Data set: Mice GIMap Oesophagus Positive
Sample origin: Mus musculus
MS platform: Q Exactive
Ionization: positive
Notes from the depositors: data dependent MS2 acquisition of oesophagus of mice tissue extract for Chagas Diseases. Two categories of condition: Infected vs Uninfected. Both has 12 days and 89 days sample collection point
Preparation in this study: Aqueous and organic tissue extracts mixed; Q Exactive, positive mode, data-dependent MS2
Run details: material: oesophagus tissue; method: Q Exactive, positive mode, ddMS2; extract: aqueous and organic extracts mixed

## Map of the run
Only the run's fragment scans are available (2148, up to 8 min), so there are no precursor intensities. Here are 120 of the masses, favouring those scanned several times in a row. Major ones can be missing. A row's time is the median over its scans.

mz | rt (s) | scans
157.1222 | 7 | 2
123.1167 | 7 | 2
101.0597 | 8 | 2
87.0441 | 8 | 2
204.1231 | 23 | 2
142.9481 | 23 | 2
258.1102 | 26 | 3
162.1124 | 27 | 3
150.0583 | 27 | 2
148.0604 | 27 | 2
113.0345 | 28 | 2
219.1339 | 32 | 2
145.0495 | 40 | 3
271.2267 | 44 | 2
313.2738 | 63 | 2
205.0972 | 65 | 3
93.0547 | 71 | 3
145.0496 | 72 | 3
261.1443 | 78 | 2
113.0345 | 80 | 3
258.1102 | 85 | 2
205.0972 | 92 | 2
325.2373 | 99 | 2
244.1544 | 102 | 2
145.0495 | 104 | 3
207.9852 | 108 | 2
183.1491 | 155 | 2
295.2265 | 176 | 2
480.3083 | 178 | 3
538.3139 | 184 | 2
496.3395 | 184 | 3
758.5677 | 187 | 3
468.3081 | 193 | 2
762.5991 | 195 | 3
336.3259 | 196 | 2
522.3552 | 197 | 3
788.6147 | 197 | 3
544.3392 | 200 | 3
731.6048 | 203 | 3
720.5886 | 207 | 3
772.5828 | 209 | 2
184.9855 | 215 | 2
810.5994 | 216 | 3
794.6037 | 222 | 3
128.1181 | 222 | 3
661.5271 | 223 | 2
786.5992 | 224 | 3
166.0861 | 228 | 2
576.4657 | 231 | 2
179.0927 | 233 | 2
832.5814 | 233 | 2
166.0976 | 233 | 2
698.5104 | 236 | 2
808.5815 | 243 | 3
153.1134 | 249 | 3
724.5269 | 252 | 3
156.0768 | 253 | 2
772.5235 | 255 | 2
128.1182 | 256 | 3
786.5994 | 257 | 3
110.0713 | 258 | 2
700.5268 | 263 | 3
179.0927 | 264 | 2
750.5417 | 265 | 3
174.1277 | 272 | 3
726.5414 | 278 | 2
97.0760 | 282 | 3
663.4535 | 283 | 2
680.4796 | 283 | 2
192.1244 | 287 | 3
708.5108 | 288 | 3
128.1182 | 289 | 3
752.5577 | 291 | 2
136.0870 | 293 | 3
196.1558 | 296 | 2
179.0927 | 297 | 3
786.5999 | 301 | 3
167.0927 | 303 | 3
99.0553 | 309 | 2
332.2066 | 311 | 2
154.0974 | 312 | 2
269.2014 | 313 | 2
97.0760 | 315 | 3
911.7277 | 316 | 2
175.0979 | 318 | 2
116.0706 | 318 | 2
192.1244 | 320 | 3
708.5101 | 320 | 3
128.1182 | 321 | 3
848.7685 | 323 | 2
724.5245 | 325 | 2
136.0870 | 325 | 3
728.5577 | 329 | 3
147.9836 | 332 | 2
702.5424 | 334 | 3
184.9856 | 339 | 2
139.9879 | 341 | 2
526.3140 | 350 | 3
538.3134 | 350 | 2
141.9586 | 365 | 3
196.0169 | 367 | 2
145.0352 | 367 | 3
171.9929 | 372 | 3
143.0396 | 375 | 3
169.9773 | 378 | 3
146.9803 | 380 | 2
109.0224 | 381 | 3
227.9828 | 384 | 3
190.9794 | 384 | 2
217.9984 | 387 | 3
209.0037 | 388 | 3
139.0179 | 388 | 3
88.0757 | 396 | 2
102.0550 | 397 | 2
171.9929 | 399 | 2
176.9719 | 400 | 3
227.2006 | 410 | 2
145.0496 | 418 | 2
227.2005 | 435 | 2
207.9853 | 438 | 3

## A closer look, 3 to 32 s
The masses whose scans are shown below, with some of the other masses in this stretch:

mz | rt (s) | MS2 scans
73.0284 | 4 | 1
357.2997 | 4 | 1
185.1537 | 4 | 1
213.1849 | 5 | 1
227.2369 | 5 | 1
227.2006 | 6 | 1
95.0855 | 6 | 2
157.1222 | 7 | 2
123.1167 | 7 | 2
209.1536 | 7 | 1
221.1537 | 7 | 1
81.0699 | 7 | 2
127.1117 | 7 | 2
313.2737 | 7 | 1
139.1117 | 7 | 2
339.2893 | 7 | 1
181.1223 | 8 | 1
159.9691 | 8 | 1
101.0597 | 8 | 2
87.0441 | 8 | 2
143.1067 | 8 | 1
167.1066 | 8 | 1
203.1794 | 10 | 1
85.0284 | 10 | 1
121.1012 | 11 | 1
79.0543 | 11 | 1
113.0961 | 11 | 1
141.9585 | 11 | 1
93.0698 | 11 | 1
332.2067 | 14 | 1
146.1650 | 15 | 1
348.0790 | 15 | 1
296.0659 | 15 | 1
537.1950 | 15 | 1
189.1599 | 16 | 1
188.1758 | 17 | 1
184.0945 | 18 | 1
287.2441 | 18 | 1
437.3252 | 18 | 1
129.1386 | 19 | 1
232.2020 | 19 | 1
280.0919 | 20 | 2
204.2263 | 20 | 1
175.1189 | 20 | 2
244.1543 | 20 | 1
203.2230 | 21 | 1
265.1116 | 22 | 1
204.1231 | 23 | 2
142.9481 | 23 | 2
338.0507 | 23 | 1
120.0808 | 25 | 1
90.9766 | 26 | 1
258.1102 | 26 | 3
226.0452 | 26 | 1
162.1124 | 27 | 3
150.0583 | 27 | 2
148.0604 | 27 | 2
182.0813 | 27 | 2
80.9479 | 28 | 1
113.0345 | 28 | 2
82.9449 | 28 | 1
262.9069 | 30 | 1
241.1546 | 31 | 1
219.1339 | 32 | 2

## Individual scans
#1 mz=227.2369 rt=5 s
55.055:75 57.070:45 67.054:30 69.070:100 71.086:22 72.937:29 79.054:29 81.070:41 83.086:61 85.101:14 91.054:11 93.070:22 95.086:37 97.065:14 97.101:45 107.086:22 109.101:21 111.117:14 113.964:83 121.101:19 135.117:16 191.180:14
Likely formula C15H30O ([M+H]+, ion C15H31O+). Confidence 0.94.
Peak assignments: 55.055 C4H7+; 57.070 C4H9+; 67.054 C5H7+; 69.070 C5H9+; 71.086 C5H11+; 81.070 C6H9+; 83.086 C6H11+; 85.101 C6H13+; 95.086 C7H11+; 97.101 C7H13+; 109.101 C8H13+; 111.117 C8H15+

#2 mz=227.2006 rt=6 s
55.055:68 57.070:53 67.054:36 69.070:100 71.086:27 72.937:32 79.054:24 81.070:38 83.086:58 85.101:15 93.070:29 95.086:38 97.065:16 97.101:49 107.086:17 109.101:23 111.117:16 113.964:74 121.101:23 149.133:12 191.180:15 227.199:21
Likely formula C14H26O2 ([M+H]+, ion C14H27O2+). Confidence 0.79.
Peak assignments: 55.055 C4H7+; 57.070 C4H9+; 67.054 C5H7+; 69.070 C5H9+; 71.086 C5H11+; 79.054 C6H7+; 81.070 C6H9+; 83.086 C6H11+; 85.101 C6H13+; 93.070 C7H9+; 95.086 C7H11+; 97.065 C6H9O+; 97.101 C7H13+; 107.086 C8H11+; 109.101 C8H13+; 111.117 C8H15+; 121.101 C9H13+; 149.133 C11H17+; 191.180 C14H23+; 227.199 C14H27O2+ precursor

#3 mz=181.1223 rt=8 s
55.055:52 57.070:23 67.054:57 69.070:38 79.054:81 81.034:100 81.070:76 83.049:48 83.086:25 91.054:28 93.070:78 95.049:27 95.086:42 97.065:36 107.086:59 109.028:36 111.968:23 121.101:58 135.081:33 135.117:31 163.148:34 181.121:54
Composition C11H17O2+; not identified further. Confidence 0.99.
Peak assignments: 55.055 C4H7+; 57.070 C4H9+; 67.054 C5H7+; 69.070 C5H9+; 79.054 C6H7+; 81.034 C5H5O+; 81.070 C6H9+; 83.049 C5H7O+; 83.086 C6H11+; 91.054 C7H7+; 93.070 C7H9+; 95.049 C6H7O+; 95.086 C7H11+; 97.065 C6H9O+; 107.086 C8H11+; 109.028 C6H5O2+; 121.101 C9H13+; 135.081 C9H11O+; 135.117 C10H15+; 181.121 C11H17O2+ precursor

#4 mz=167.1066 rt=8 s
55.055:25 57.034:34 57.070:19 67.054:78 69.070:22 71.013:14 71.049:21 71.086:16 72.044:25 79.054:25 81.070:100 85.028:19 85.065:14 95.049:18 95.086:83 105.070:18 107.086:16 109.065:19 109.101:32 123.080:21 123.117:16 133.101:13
Composition C10H15O2+; not identified further. Confidence 0.97.
Peak assignments: 55.055 C4H7+; 57.034 C3H5O+; 57.070 C4H9+; 67.054 C5H7+; 69.070 C5H9+; 71.013 C3H3O2+; 71.049 C4H7O+; 71.086 C5H11+; 79.054 C6H7+; 81.070 C6H9+; 85.028 C4H5O2+; 85.065 C5H9O+; 95.049 C6H7O+; 95.086 C7H11+; 105.070 C8H9+; 107.086 C8H11+; 109.065 C7H9O+; 109.101 C8H13+; 123.080 C8H11O+; 123.117 C9H15+

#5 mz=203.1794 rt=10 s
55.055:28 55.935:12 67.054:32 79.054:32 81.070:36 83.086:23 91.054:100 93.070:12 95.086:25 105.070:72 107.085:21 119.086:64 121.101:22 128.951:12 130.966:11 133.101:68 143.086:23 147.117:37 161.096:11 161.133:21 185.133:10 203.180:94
Composition C15H23+; not identified further. Confidence 1.00.
Peak assignments: 55.055 C4H7+; 67.054 C5H7+; 79.054 C6H7+; 81.070 C6H9+; 83.086 C6H11+; 91.054 C7H7+; 93.070 C7H9+; 95.086 C7H11+; 105.070 C8H9+; 107.085 C8H11+; 119.086 C9H11+; 121.101 C9H13+; 133.101 C10H13+; 147.117 C11H15+; 161.133 C12H17+; 203.180 C15H23+ precursor

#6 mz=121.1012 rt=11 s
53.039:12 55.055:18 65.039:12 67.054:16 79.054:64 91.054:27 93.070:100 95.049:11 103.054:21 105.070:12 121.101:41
Composition C9H13+; not identified further. Confidence 1.00.
Peak assignments: 53.039 C4H5+; 55.055 C4H7+; 65.039 C5H5+; 67.054 C5H7+; 79.054 C6H7+; 91.054 C7H7+; 93.070 C7H9+; 105.070 C8H9+; 121.101 C9H13+ precursor

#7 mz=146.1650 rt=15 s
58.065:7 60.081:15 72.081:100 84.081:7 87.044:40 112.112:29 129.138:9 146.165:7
C7H19N3, seen as [M+H]+. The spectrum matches spermidine, NCCCCNCCCN (MSI level 2).
Peak assignments: 58.065 C3H8N+; 72.081 C4H10N+; 129.138 C7H17N2+; 146.165 C7H20N3+ precursor

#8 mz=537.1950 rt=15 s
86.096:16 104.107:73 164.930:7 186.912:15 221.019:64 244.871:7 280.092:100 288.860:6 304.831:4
Composition C16H40N2NaO12P2+; not identified further. Confidence 0.97.
Peak assignments: 86.096 C5H12N+; 104.107 C5H14NO+; 280.092 C8H20NNaO6P+

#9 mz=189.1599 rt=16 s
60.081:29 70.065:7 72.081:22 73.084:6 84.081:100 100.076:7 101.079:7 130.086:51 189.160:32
Composition C9H21N2O2+; not identified further. Confidence 1.00.
Peak assignments: 60.081 C3H10N+; 70.065 C4H8N+; 72.081 C4H10N+; 84.081 C5H10N+; 100.076 C5H10NO+; 130.086 C6H12NO2+; 189.160 C9H21N2O2+ precursor

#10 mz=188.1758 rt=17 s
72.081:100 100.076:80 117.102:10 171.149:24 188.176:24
Level 2: N1-Acetylspermidine | C9H21N3O | [M+H]+ | CC(=O)NCCCNCCCCN No standard was run, so an isomer is possible.
Peak assignments: 72.081 C4H10N+; 100.076 C5H10NO+; 117.102 C5H13N2O+; 171.149 C9H19N2O+; 188.176 C9H22N3O+ precursor

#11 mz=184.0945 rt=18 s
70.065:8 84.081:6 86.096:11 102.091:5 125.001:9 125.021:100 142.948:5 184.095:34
[M+Na]+ of C7H15NO3; best candidate, uncertain: Carnitine, C[N+](C)(C)CC(O)CC(=O)O. Confidence 0.62.
Peak assignments: 70.065 C4H8N+; 84.081 C5H10N+; 86.096 C5H12N+; 102.091 C5H12NO+; 125.021 C4H6NaO3+; 184.095 C7H15NNaO3+ precursor
Possible structures for C7H16NO3 [M+Na]+ (probability): 62% Carnitine, C[N+](C)(C)CC(O)CC(=O)O; 38% none of these

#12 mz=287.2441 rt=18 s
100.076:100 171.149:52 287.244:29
[M+H]+ of C14H30N4O2; best candidate, uncertain: N1,N12-Diacetylspermine, CC(=O)NCCCNCCCCNCCCNC(C)=O. Confidence 0.65.
Peak assignments: 100.076 C5H10NO+; 171.149 C9H19N2O+; 287.244 C14H31N4O2+ precursor
Possible structures for C14H30N4O2 [M+H]+ (probability): 65% N1,N12-Diacetylspermine, CC(=O)NCCCNCCCCNCCCNC(C)=O; 35% none of these

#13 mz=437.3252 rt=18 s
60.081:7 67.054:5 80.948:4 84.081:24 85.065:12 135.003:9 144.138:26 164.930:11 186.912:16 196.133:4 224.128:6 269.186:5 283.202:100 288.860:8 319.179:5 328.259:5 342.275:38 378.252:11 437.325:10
Losses from the precursor: C3H9N to 378.252. Small ions: 144.138 C8H18NO+, 85.065 C5H9O+, 84.081 C5H10N+, 67.054 C5H7+, 60.081 C3H10N+.

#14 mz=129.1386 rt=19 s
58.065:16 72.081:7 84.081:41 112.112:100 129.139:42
Elutes with scan 7, and the two masses fit one molecule, C7H19N3, as [M+H]+ there and [M+H-NH3]+ here. So this ion is probably C7H17N2+.
Peak assignments: 58.065 C3H8N+; 72.081 C4H10N+; 84.081 C5H10N+; 112.112 C7H14N+; 129.139 C7H17N2+ precursor

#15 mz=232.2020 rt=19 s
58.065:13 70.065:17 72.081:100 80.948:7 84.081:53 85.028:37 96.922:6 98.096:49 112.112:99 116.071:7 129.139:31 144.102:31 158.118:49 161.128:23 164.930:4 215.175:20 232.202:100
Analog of spermidine-C5:0 (CCCCC(=O)NCCCCNCCCN); mass difference +1.9793, +O -CH2. Ion C11H26N3O2+, neutral C11H25N3O2. The link is tentative.
Peak assignments: 58.065 C3H8N+; 70.065 C4H8N+; 72.081 C4H10N+; 84.081 C5H10N+; 112.112 C7H14N+; 116.071 C5H10NO2+; 129.139 C7H17N2+; 144.102 C7H14NO2+; 158.118 C8H16NO2+; 215.175 C11H23N2O2+; 232.202 C11H26N3O2+ precursor

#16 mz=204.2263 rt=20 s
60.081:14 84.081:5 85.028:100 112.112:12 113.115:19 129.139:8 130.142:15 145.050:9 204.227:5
Composition C10H27N4+; not identified further. What was isolated is the M+1 isotope of that ion.

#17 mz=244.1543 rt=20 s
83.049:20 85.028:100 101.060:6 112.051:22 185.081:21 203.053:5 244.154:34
[M]+ of CAR 5:1, C12H22NO4; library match, given at the level the spectrum supports.
Peak assignments: 83.049 C5H7O+; 85.028 C4H5O2+; 101.060 C5H9O2+; 185.081 C9H13O4+; 244.154 C12H22NO4+ precursor

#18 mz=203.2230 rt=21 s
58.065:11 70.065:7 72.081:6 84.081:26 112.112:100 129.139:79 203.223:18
Neutral formula C10H26N4 ([M+H]+); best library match Spermine, SMILES NCCCNCCCCNCCCN.
Peak assignments: 58.065 C3H8N+; 70.065 C4H8N+; 72.081 C4H10N+; 84.081 C5H10N+; 129.139 C7H17N2+; 203.223 C10H27N4+ precursor

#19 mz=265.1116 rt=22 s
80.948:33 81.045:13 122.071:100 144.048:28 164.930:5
Composition C12H17N4OS+; not identified further. Confidence 1.00. Likely class: Diazines.
Peak assignments: 81.045 C4H5N2+; 122.071 C6H8N3+; 144.048 C6H10NOS+

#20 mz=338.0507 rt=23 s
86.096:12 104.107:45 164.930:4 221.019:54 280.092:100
Small ions: 104.107 C5H14NO+, 86.096 C5H12N+.

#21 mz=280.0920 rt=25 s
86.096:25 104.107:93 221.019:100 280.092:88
Putatively Glycero-3-phosphocholine (C8H20NO6P, [M+Na]+): C[N+](C)(C)CCOP(=O)([O-])OCC(O)CO.
Peak assignments: 86.096 C5H12N+; 104.107 C5H14NO+ choline; 221.019 C5H11NaO6P+; 280.092 C8H20NNaO6P+ precursor

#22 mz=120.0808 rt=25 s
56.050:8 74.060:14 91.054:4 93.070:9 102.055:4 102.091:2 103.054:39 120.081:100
Composition C8H10N+; not identified further. Confidence 1.00.
Peak assignments: 56.050 C3H6N+; 91.054 C7H7+; 93.070 C7H9+; 103.054 C8H7+; 120.081 C8H10N+ precursor

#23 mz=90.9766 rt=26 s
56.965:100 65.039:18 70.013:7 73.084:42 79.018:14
No annotation.

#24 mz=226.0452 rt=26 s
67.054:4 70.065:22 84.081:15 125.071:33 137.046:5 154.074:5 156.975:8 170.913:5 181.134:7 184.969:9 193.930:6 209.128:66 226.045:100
Unknown.

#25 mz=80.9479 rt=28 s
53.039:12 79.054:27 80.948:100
Unknown.

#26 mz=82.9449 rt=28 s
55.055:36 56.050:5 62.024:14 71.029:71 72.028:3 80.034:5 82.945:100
No annotation.

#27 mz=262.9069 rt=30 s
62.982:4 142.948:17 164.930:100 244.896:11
Likely inorganic or metal-containing ion. Confidence 0.80.

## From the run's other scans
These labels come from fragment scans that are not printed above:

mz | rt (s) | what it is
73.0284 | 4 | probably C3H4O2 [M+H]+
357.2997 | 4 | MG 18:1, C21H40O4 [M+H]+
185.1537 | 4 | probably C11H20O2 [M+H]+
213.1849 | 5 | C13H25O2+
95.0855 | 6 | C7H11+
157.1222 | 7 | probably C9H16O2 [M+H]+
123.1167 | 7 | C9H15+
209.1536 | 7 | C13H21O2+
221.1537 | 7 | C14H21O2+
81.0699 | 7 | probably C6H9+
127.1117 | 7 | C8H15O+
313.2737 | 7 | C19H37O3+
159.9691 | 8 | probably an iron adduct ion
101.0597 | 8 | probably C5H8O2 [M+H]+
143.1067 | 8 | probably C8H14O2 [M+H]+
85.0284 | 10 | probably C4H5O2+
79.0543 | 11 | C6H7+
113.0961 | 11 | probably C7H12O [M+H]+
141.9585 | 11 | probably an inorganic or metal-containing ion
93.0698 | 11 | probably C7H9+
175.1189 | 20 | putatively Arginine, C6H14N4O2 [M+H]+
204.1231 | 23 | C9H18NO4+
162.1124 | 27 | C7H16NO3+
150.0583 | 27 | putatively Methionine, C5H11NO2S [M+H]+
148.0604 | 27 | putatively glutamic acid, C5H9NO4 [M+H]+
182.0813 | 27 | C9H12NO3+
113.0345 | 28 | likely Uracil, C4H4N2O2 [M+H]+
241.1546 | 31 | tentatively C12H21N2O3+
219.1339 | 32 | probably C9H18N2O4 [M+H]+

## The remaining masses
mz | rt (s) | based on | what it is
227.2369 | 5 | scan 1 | probably C15H30O [M+H]+
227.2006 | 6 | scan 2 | probably C14H26O2 [M+H]+
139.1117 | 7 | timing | probably [M+H-H2O]+ of the molecule that gives 157.1222 (C9H16O2)
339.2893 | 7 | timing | probably [M+H-H2O]+ of the molecule that gives 357.2997 (MG 18:1)
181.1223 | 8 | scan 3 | C11H17O2+
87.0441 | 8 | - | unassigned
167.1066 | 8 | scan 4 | C10H15O2+
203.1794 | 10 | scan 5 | C15H23+
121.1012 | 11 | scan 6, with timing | probably [M+H-2H2O]+ of the molecule that gives 157.1222 (C9H16O2)
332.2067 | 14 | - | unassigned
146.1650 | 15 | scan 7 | putatively spermidine, C7H19N3 [M+H]+
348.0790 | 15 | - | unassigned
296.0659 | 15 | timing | probably [M+K]+ of the molecule that gives 280.0919 (putatively Glycero-3-phosphocholine)
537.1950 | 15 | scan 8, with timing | probably [2M+Na]+ of the molecule that gives 280.0919 (putatively Glycero-3-phosphocholine)
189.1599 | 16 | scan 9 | C9H21N2O2+
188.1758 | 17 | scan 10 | putatively N1-Acetylspermidine, C9H21N3O [M+H]+
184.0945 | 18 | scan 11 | tentatively Carnitine, C7H15NO3 [M+Na]+
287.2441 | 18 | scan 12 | tentatively N1,N12-Diacetylspermine, C14H30N4O2 [M+H]+
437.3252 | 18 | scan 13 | unassigned
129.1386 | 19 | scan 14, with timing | probably [M+H-NH3]+ of the molecule that gives 146.1650 (putatively spermidine)
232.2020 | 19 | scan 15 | C11H26N3O2+
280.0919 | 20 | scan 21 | putatively Glycero-3-phosphocholine, C8H20NO6P [M+Na]+
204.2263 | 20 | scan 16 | perhaps an isotope peak of C10H27N4+
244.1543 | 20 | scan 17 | putatively CAR 5:1, C12H22NO4 [M]+
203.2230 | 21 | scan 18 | putatively Spermine, C10H26N4 [M+H]+
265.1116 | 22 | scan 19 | C12H17N4OS+
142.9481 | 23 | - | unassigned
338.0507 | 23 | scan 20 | unassigned
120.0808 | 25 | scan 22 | C8H10N+
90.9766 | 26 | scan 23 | unassigned
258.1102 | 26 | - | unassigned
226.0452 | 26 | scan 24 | unassigned
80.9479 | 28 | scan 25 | unassigned
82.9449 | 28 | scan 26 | unassigned
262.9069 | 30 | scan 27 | probably an inorganic or metal-containing ion

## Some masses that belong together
- At 4 s, 2 masses probably come from one molecule, MG 18:1 (C21H40O4): 357.2997 [M+H]+ and 339.2893 [M+H-H2O]+.
- At 7 s, 3 masses probably come from one molecule, C9H16O2: 157.1222 [M+H]+, 139.1117 [M+H-H2O]+ and 121.1012 [M+H-2H2O]+.
- At 15 s, 2 masses probably come from one molecule, putatively spermidine (C7H19N3): 146.1650 [M+H]+ and 129.1386 [M+H-NH3]+.
- At 20 s, 3 masses probably come from one molecule, putatively Glycero-3-phosphocholine (C8H20NO6P): 280.0919 [M+Na]+, 296.0659 [M+K]+ and 537.1950 [2M+Na]+.